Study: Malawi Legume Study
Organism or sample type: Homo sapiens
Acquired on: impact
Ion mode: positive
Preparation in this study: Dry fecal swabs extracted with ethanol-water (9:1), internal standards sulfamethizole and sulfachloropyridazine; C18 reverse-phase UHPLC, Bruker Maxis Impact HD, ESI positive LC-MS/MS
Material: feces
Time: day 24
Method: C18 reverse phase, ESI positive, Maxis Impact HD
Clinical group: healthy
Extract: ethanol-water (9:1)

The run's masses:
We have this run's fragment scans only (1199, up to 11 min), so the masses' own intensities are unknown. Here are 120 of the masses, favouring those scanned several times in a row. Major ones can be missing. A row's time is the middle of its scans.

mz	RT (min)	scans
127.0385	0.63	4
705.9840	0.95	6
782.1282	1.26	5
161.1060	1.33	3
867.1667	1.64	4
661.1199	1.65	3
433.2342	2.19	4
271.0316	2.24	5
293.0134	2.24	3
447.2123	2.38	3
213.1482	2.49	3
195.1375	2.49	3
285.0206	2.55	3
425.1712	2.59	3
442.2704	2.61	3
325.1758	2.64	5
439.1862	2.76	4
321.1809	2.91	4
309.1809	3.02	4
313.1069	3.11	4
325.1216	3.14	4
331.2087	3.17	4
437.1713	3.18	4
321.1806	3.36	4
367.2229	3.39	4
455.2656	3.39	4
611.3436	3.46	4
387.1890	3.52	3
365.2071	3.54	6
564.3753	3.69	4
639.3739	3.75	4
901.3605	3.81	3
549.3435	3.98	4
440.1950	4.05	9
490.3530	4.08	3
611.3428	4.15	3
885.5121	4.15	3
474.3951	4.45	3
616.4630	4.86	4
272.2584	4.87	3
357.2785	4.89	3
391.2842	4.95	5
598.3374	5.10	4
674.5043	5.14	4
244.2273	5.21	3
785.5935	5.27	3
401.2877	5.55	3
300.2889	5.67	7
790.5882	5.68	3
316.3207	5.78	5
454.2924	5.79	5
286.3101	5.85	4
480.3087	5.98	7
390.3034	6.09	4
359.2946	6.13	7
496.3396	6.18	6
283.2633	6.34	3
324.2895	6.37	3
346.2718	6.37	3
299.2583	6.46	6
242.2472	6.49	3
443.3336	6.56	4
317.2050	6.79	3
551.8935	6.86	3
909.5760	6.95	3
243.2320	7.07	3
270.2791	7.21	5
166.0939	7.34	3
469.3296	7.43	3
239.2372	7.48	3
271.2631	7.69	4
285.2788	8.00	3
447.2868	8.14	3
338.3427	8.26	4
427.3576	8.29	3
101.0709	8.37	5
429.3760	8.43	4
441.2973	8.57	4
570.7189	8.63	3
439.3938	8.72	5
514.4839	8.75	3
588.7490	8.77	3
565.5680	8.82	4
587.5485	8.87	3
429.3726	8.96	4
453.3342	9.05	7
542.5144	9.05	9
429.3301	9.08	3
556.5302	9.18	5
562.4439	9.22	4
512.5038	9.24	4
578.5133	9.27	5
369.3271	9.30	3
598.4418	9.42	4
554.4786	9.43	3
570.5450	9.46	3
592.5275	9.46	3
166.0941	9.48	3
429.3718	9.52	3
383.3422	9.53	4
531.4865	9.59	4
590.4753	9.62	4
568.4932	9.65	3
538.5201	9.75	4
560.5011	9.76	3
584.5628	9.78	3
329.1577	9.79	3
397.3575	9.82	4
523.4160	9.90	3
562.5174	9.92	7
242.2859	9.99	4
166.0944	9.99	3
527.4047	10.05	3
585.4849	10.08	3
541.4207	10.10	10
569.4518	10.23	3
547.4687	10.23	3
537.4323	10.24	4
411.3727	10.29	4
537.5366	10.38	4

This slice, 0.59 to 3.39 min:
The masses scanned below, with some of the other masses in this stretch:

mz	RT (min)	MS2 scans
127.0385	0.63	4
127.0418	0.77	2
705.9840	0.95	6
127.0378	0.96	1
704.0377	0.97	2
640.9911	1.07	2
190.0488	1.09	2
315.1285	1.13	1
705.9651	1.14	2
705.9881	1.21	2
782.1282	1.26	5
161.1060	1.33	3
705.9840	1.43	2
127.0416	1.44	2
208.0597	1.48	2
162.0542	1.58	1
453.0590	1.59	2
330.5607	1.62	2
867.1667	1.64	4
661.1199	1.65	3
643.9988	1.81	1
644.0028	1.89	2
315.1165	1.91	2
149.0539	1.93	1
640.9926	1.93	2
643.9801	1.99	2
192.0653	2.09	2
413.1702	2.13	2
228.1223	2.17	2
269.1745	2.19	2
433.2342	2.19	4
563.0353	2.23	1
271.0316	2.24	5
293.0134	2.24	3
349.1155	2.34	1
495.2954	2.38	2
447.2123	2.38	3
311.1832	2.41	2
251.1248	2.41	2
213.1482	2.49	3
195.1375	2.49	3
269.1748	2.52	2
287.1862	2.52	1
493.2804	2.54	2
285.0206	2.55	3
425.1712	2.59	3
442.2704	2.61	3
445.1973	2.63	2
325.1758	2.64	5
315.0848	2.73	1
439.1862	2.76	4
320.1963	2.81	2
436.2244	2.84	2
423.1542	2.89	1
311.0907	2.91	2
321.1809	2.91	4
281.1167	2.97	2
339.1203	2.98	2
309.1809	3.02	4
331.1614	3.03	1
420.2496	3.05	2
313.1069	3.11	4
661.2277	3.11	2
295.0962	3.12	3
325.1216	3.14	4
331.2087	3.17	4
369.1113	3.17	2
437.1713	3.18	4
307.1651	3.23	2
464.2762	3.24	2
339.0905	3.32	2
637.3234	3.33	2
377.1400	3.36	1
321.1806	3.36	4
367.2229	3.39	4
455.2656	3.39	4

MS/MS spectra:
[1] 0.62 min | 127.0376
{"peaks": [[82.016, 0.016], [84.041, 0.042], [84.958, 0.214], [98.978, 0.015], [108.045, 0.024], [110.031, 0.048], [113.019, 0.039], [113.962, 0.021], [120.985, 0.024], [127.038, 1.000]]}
Likely inorganic or metal-containing ion. This scan alone may not settle the call. Estimated probability 0.57.

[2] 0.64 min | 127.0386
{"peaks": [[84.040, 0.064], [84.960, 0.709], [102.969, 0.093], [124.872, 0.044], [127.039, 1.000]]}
Ion formula probably C6H7O3+. This scan alone may not settle the call.

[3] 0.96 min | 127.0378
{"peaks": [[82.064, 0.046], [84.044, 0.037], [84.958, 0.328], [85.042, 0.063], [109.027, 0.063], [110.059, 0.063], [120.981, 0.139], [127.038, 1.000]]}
Losses from the precursor: H2O to 109.027.

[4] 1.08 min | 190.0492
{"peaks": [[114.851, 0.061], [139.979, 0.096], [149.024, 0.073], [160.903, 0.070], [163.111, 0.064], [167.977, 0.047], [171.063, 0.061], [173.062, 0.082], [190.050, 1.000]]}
Ion formula probably C10H8NO3+. This scan alone may not settle the call.

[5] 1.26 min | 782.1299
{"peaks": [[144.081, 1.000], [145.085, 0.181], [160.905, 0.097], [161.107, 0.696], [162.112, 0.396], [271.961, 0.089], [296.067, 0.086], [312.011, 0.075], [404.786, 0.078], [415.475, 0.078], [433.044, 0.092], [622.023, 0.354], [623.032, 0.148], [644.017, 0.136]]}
Fragments with one fitting formula: 144.081 C10H10N+.

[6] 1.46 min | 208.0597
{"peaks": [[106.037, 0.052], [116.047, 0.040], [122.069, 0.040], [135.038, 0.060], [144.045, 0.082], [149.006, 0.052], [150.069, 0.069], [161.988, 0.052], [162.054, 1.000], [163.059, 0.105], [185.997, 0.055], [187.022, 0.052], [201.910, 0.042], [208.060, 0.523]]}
Ion formula probably C10H10NO4+. Estimated probability 0.67.
Possible structures for C10H9NO4 [M+H]+ (probability):
- JS-1, O=C(O)C1Cc2cc(O)c(O)cc2C=N1: 0.10
- 2,3-dihydro-1H-indole-2,7-dicarboxylic acid, O=C(O)c1cccc2c1NC(C(=O)O)C2: 0.04
- O=C1NC(C(=O)O)Cc2ccc(O)cc21: 0.03
- not listed: 0.83
Peak assignments:
- m/z 144.045 C9H6NO+ (CH2O2 + H2O lost)
- m/z 162.054 C9H8NO2+ (CH2O2 lost)
- m/z 208.060 C10H10NO4+ precursor

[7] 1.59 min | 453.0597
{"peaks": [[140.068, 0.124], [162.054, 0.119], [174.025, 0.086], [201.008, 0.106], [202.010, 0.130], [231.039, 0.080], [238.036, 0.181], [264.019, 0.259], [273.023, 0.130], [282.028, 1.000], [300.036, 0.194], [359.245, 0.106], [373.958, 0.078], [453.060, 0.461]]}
Formula candidates: C18H17N2O10S+, score 0.20.

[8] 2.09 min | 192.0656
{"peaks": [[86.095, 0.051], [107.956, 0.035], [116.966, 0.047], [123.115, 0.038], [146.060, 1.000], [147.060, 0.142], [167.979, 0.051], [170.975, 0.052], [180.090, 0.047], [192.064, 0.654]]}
Likely formula C10H9NO3 ([M+H]+, ion C10H10NO3+). This scan alone may not settle the call. Estimated probability 0.92.
Possible structures for C10H9NO3 [M+H]+ (probability):
- 5-hydroxyindole-3-acetic acid, O=C(O)Cc1c[nH]c2ccc(O)cc12: 0.46
- (2-oxo-2,3-dihydro-1H-indol-3-yl)acetic acid, O=C(O)CC1C(O)=Nc2ccccc21: 0.04
- not listed: 0.50
Peak assignments:
- m/z 146.060 C9H8NO+ (CH2O2 lost)
- m/z 192.064 C10H10NO3+ precursor

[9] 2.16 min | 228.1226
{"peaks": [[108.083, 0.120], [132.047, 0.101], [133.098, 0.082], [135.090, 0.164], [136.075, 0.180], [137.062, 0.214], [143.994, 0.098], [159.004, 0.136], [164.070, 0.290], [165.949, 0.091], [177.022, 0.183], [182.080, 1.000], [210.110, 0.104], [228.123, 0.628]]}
Likely formula C11H17NO4 ([M+H]+, ion C11H18NO4+). Estimated probability 0.83.
Peak assignments:
- m/z 136.075 C8H10NO+ (C3H8O3 lost)
- m/z 164.070 C9H10NO2+
- m/z 182.080 C9H12NO3+ (C2H6O lost)
- m/z 228.123 C11H18NO4+ precursor

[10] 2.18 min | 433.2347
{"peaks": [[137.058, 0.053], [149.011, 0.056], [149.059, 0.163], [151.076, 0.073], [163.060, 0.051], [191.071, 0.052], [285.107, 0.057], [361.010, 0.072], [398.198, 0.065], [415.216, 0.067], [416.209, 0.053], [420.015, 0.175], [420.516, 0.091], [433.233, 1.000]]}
Losses from the precursor: NH3 to 416.209, H2O + NH3 to 398.198.

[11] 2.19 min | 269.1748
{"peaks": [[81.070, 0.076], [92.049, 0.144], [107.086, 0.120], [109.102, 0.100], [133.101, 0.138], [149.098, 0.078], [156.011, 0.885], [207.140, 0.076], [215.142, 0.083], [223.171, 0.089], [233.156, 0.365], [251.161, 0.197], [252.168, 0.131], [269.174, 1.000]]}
Ion formula C15H25O4+; adduct and structure open.

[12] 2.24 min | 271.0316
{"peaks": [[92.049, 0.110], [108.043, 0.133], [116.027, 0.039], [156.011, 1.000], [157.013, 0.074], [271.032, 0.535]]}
C9H10N4O2S2, seen as [M+H]+. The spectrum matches sulfamethizole, Cc1nnc(NS(=O)(=O)c2ccc(N)cc2)s1 (MSI level 2).
Peak assignments:
- m/z 92.049 C6H6N+ (piece *c1ccc(N)cc1)
- m/z 116.027 C3H6N3S+
- m/z 156.011 C6H6NO2S+ (piece *S(=O)(=O)c1ccc(N)cc1)
- m/z 271.032 C9H11N4O2S2+ precursor

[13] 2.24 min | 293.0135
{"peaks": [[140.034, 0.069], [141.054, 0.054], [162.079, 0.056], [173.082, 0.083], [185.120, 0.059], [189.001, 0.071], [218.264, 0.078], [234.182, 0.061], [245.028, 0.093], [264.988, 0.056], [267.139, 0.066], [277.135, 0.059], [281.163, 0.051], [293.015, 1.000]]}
Comes out with scan 12, and the two masses fit one molecule, C9H10N4O2S2, as [M+H]+ there and [M+Na]+ here. So this ion is probably C9H10N4NaO2S2+.

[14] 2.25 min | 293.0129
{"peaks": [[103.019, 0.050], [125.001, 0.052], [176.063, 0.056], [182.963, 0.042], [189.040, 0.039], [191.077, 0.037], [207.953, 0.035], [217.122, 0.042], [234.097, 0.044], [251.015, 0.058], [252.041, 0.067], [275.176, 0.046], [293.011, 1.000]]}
Comes out with scan 12, and the two masses fit one molecule, C9H10N4O2S2, as [M+H]+ there and [M+Na]+ here. That would make the ion C9H10N4NaO2S2+.

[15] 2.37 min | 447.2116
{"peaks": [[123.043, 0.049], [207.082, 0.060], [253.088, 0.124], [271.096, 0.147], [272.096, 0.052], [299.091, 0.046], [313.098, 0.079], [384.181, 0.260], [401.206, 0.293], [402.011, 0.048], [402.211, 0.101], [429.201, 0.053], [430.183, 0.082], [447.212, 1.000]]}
Losses from the precursor: NH3 to 430.183, H2O to 429.201, CH2O2 to 401.206.

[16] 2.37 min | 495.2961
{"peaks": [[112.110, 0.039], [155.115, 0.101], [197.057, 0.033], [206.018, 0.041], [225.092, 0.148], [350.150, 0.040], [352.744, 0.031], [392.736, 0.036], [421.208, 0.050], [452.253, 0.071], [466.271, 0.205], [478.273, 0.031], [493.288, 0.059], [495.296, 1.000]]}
Ion formula probably C28H39N4O4+. This scan alone may not settle the call. Estimated probability 0.71.
Possible structures for C28H38N4O4 [M+H]+ (probability):
- O=C1CC2NCCCNCCCCN(CCCN1)C(=O)CCc1ccc(O)c(c1)Oc1ccc2cc1 (in silico): 0.11
- not listed: 0.89
Peak assignments:
- m/z 197.057 C8H9N2O4+
- m/z 225.092 C15H13O2+
- m/z 350.150 C20H20N3O3+
- m/z 452.253 C26H34N3O4+ (C2H5N lost)
- m/z 466.271 C27H36N3O4+ (CH3N lost)
- m/z 478.273 C28H36N3O4+ (NH3 lost)
- m/z 495.296 C28H39N4O4+ precursor

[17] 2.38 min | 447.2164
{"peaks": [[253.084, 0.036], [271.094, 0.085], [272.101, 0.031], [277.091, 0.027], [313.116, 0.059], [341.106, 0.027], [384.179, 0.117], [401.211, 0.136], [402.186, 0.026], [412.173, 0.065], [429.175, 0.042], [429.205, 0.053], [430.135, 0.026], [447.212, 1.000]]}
Losses from the precursor: H2O to 429.205, CH2O2 to 401.211.

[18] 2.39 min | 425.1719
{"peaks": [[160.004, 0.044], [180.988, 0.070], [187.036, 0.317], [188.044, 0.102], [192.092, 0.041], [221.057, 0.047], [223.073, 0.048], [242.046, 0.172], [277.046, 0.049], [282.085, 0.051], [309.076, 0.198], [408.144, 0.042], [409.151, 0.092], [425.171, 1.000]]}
Formula candidates: C23H25N2O6+, score 0.73. The first would be C23H24N2O6 as [M+H]+. Under C23H25N2O6+: assigned product ions: 408.144 C23H22NO6+, 309.076 C18H13O5+, 277.046 C12H9N2O6+, 242.046 C13H8NO4+, 223.073 C10H11N2O4+, 221.057 C10H9N2O4+, 187.036 C6H7N2O5+. Losses from the precursor: NH3 to 408.144.

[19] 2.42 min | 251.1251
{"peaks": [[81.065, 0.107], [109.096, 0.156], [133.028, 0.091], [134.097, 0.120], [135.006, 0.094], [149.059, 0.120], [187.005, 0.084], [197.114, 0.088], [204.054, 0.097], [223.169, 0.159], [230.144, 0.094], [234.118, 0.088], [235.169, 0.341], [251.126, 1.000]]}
Ion formula probably C12H20NaO4+. This scan alone may not settle the call.

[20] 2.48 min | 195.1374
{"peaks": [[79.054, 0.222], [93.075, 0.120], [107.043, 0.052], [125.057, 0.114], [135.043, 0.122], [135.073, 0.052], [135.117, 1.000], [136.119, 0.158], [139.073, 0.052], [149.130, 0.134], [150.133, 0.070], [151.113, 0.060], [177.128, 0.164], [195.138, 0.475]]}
Likely formula C12H18O2 ([M+H]+, ion C12H19O2+). This scan alone may not settle the call. Estimated probability 0.73.
Peak assignments:
- m/z 79.054 C6H7+
- m/z 135.117 C10H15+ (C2H4O2 lost)
- m/z 151.113 C10H15O+ (C2H4O lost)
- m/z 177.128 C12H17O+ (H2O lost)
- m/z 195.138 C12H19O2+ precursor

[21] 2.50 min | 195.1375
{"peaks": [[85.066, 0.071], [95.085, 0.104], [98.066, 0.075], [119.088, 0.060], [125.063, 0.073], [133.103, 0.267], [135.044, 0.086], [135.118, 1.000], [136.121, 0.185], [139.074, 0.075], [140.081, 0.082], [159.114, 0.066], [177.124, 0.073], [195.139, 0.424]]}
Likely formula C12H18O2 ([M+H]+, ion C12H19O2+). This scan alone may not settle the call. Estimated probability 0.78.
Peak assignments:
- m/z 85.066 C5H9O+
- m/z 95.085 C7H11+
- m/z 133.103 C10H13+ (C2H6O2 lost)
- m/z 135.118 C10H15+ (C2H4O2 lost)
- m/z 195.139 C12H19O2+ precursor

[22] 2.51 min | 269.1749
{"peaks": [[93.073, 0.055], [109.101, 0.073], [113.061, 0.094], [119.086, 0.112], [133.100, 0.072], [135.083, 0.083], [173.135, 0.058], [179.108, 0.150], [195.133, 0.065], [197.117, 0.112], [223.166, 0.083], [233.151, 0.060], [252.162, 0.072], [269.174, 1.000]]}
Ion formula C15H25O4+; adduct and structure open.

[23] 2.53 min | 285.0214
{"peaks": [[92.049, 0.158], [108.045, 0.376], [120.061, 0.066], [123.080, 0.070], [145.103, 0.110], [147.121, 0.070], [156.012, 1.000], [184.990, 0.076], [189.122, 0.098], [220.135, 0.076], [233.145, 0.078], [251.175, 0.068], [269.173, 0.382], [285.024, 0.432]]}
[M+H]+ of C10H9ClN4O2S; best candidate, uncertain: Sulfachloropyridazine, Nc1ccc(S(=O)(=O)Nc2ccc(Cl)nn2)cc1. Estimated probability 0.58.
Possible structures for C10H9ClN4O2S [M+H]+ (probability):
- Sulfachloropyridazine, Nc1ccc(S(=O)(=O)Nc2ccc(Cl)nn2)cc1: 0.58
- Sulfaclozine, Nc1ccc(S(=O)(=O)Nc2cncc(Cl)n2)cc1: 0.32
- sulfachlorpyrazine, Nc1ccc(S(=O)(=O)Nc2cnc(Cl)cn2)cc1: 0.05
- not listed: 0.05
Peak assignments:
- m/z 92.049 C6H6N+
- m/z 108.045 C6H6NO+
- m/z 156.012 C6H6NO2S+
- m/z 285.024 C10H10ClN4O2S+ precursor

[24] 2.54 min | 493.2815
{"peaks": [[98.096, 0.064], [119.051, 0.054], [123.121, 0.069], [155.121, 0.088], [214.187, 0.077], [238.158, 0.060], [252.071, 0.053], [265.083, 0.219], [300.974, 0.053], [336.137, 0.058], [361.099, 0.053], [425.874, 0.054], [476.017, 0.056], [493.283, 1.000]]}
Ion formula C28H37N4O4+; adduct and structure open. This scan alone may not settle the call.

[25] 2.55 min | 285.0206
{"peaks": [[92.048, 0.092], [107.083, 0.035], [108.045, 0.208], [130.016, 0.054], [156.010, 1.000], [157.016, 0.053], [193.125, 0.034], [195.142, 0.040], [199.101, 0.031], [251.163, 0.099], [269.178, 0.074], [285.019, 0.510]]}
Likely Sulfachloropyridazine, Nc1ccc(S(=O)(=O)Nc2ccc(Cl)nn2)cc1 (C10H9ClN4O2S, [M+H]+). Estimated probability 0.85. Class: Benzene and substituted derivatives.
Possible structures for C10H9ClN4O2S [M+H]+ (probability):
- Sulfachloropyridazine, Nc1ccc(S(=O)(=O)Nc2ccc(Cl)nn2)cc1: 0.85
- Sulfaclozine, Nc1ccc(S(=O)(=O)Nc2cncc(Cl)n2)cc1: 0.04
- not listed: 0.11
Peak assignments:
- m/z 108.045 C6H6NO+
- m/z 130.016 C4H5ClN3+ (piece *Nc1ccc(Cl)nn1)
- m/z 157.016 C6H6ClN2O+
- m/z 285.019 C10H10ClN4O2S+ precursor

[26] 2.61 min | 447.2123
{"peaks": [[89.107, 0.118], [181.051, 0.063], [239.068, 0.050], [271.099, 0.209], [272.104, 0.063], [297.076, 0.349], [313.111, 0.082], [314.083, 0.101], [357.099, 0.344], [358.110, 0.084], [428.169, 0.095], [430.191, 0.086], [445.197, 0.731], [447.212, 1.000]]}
Formula candidates: C19H32N6NaO3S+, score 0.15. Fragments with one fitting formula: 89.107 C4H13N2+.

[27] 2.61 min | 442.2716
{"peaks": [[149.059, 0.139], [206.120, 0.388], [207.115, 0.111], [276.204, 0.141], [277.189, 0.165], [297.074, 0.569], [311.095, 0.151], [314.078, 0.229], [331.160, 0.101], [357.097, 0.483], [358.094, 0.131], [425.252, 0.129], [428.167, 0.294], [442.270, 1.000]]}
Ion formula probably C25H36N3O4+. This scan alone may not settle the call. Much of the strong signal is not assigned to this ion.

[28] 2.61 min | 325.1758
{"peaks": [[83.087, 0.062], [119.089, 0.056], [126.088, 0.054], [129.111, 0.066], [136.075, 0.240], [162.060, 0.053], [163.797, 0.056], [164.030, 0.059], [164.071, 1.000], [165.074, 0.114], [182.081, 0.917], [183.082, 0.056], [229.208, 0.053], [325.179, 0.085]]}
Ion formula probably C16H25N2O5+. This spectrum alone may not be enough to confirm it. Estimated probability 0.68.
Peak assignments:
- m/z 136.075 C8H10NO+
- m/z 164.071 C9H10NO2+
- m/z 182.081 C9H12NO3+
- m/z 325.179 C16H25N2O5+ precursor

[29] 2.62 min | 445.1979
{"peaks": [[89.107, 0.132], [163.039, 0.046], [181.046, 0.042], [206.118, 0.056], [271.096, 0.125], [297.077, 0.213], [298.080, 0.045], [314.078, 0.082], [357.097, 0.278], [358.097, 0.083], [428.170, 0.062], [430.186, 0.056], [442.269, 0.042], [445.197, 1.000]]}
Ion formula probably C26H30NaO5+. This ion alone may not settle the call.

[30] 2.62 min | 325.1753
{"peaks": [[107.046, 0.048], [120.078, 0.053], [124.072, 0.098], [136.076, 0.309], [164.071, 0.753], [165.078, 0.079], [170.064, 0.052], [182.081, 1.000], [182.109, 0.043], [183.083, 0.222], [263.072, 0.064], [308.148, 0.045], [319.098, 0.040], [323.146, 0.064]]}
Ion formula probably C16H25N2O5+. This spectrum alone may not be enough to confirm it. Estimated probability 0.66.
Peak assignments:
- m/z 107.046 C2H7N2O3+
- m/z 136.076 C8H10NO+
- m/z 164.071 C9H10NO2+
- m/z 182.081 C9H12NO3+
- m/z 308.148 C16H22NO5+ (NH3 lost)

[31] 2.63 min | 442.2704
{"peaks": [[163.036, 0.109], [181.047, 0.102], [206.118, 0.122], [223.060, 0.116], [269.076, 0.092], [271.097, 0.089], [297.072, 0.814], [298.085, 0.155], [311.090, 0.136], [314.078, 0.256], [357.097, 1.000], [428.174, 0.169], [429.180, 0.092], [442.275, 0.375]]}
Ion formula probably C25H36N3O4+. This scan alone may not settle the call. Much of the strong signal is not assigned to this ion.

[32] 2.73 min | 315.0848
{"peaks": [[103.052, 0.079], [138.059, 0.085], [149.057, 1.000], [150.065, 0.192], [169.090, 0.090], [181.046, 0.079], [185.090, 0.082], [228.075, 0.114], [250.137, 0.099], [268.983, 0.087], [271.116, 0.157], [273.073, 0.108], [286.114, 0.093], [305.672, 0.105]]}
Ion formula probably C15H16NaO6+. Estimated probability 0.54.
Peak assignments:
- m/z 149.057 C7H10NaO2+
- m/z 181.046 C7H10NaO4+
- m/z 273.073 C13H14NaO5+ (C2H2O lost)

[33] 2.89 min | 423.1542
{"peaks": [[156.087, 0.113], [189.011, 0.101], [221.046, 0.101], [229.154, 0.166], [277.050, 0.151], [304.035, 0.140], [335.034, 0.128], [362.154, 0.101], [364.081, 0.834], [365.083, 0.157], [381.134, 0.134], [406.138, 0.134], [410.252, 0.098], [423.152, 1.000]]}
Losses from the precursor: C3H9N to 364.081.

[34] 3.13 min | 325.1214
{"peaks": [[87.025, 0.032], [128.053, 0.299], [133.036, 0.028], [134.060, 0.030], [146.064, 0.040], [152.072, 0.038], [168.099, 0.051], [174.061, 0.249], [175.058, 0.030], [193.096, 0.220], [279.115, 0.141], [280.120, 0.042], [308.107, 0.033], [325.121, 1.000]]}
Likely CC1(C)SC(CNC(=O)COc2ccccc2)NC1C(=O)O (C15H20N2O4S, [M+H]+). Estimated probability 0.72.
Possible structures for C15H20N2O4S [M+H]+ (probability):
- CC1(C)SC(CNC(=O)COc2ccccc2)NC1C(=O)O: 0.72
- not listed: 0.28
Peak assignments:
- m/z 87.025 C4H7S+
- m/z 128.053 C6H10NS+
- m/z 134.060 C8H8NO+
- m/z 146.064 C6H12NOS+
- m/z 175.058 C11H11S+
- m/z 193.096 C10H13N2O2+
- m/z 279.115 C14H19N2O2S+ (CH2O2 lost)
- m/z 325.121 C15H21N2O4S+ precursor

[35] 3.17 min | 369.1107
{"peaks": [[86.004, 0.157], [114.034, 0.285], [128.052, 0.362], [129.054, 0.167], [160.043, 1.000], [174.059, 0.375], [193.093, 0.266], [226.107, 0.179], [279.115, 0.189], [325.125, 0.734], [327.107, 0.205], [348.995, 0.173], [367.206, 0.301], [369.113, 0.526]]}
Ion formula probably C16H21N2O6S+.

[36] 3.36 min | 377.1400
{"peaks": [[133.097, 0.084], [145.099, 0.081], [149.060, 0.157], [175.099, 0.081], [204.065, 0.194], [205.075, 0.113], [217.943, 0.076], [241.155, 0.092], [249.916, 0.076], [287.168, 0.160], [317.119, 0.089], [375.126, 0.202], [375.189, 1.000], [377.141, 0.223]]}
Fragments with one fitting formula: 133.097 C5H13N2O2+.

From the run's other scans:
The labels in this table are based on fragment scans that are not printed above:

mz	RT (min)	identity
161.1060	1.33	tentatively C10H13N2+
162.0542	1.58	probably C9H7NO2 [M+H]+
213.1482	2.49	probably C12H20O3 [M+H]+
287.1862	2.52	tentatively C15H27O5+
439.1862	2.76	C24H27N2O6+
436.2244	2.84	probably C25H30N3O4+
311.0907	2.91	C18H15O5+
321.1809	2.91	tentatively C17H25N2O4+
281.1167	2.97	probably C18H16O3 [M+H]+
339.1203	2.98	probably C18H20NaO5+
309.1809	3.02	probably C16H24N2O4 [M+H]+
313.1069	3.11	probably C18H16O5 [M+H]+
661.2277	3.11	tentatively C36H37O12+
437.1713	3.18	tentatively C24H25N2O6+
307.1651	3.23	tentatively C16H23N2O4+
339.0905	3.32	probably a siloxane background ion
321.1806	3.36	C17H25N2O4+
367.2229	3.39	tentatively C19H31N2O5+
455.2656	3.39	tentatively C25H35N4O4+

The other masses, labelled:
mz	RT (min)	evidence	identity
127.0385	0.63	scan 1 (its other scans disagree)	probably an inorganic or metal-containing ion
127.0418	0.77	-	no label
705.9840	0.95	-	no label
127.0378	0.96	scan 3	no label
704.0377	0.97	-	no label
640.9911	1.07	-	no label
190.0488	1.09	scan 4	tentatively C10H8NO3+
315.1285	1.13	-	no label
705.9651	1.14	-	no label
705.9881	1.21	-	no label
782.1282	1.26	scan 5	no label
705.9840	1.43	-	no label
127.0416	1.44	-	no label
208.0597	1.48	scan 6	tentatively C10H10NO4+
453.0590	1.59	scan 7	no label
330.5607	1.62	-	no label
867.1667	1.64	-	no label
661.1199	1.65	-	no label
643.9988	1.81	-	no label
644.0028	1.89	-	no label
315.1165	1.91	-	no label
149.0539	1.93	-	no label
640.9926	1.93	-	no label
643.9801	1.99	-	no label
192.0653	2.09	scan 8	probably C10H9NO3 [M+H]+
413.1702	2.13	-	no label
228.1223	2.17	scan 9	probably C11H17NO4 [M+H]+
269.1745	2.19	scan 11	probably C15H25O4+
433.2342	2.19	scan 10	no label
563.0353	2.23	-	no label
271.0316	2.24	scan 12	putatively sulfamethizole, C9H10N4O2S2 [M+H]+, often an added standard
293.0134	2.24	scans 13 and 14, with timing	probably [M+Na]+ of the molecule that gives 271.0316 (putatively sulfamethizole), often an added standard
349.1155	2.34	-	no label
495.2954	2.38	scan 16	tentatively C28H39N4O4+
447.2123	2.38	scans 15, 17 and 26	no label
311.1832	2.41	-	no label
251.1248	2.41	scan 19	tentatively C12H20NaO4+
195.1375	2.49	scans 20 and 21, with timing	probably [M+H-H2O]+ of the molecule that gives 213.1482 (C12H20O3)
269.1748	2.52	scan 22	probably C15H25O4+
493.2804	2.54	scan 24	probably C28H37N4O4+
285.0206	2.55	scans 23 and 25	likely Sulfachloropyridazine, C10H9ClN4O2S [M+H]+, often an added standard
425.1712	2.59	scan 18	no label
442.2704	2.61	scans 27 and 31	tentatively C25H36N3O4+ (the spectrum may be mixed)
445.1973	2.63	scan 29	tentatively C26H30NaO5+
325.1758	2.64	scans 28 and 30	tentatively C16H25N2O5+
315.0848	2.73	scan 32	tentatively C15H16NaO6+
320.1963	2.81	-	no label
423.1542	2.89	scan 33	no label
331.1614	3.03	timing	probably [M+Na]+ of the molecule that gives 309.1809 (C16H24N2O4)
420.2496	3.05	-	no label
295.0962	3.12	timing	probably [M+H-H2O]+ of the molecule that gives 313.1069 (C18H16O5)
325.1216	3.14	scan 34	likely CC1(C)SC(CNC(=O)COc2ccccc2)NC1C(=O)O, C15H20N2O4S [M+H]+
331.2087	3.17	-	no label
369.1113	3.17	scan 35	tentatively C16H21N2O6S+
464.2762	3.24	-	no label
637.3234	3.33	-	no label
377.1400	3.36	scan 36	no label

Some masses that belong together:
- At 2.24 min, 2 masses probably come from one molecule, putatively sulfamethizole (C9H10N4O2S2), often an added standard: 271.0316 [M+H]+ and 293.0134 [M+Na]+.
- At 2.49 min, 2 masses probably come from one molecule, C12H20O3: 213.1482 [M+H]+ and 195.1375 [M+H-H2O]+.
- At 3.02 min, 2 masses probably come from one molecule, C16H24N2O4: 309.1809 [M+H]+ and 331.1614 [M+Na]+.
- At 3.11 min, 2 masses probably come from one molecule, C18H16O5: 313.1069 [M+H]+ and 295.0962 [M+H-H2O]+.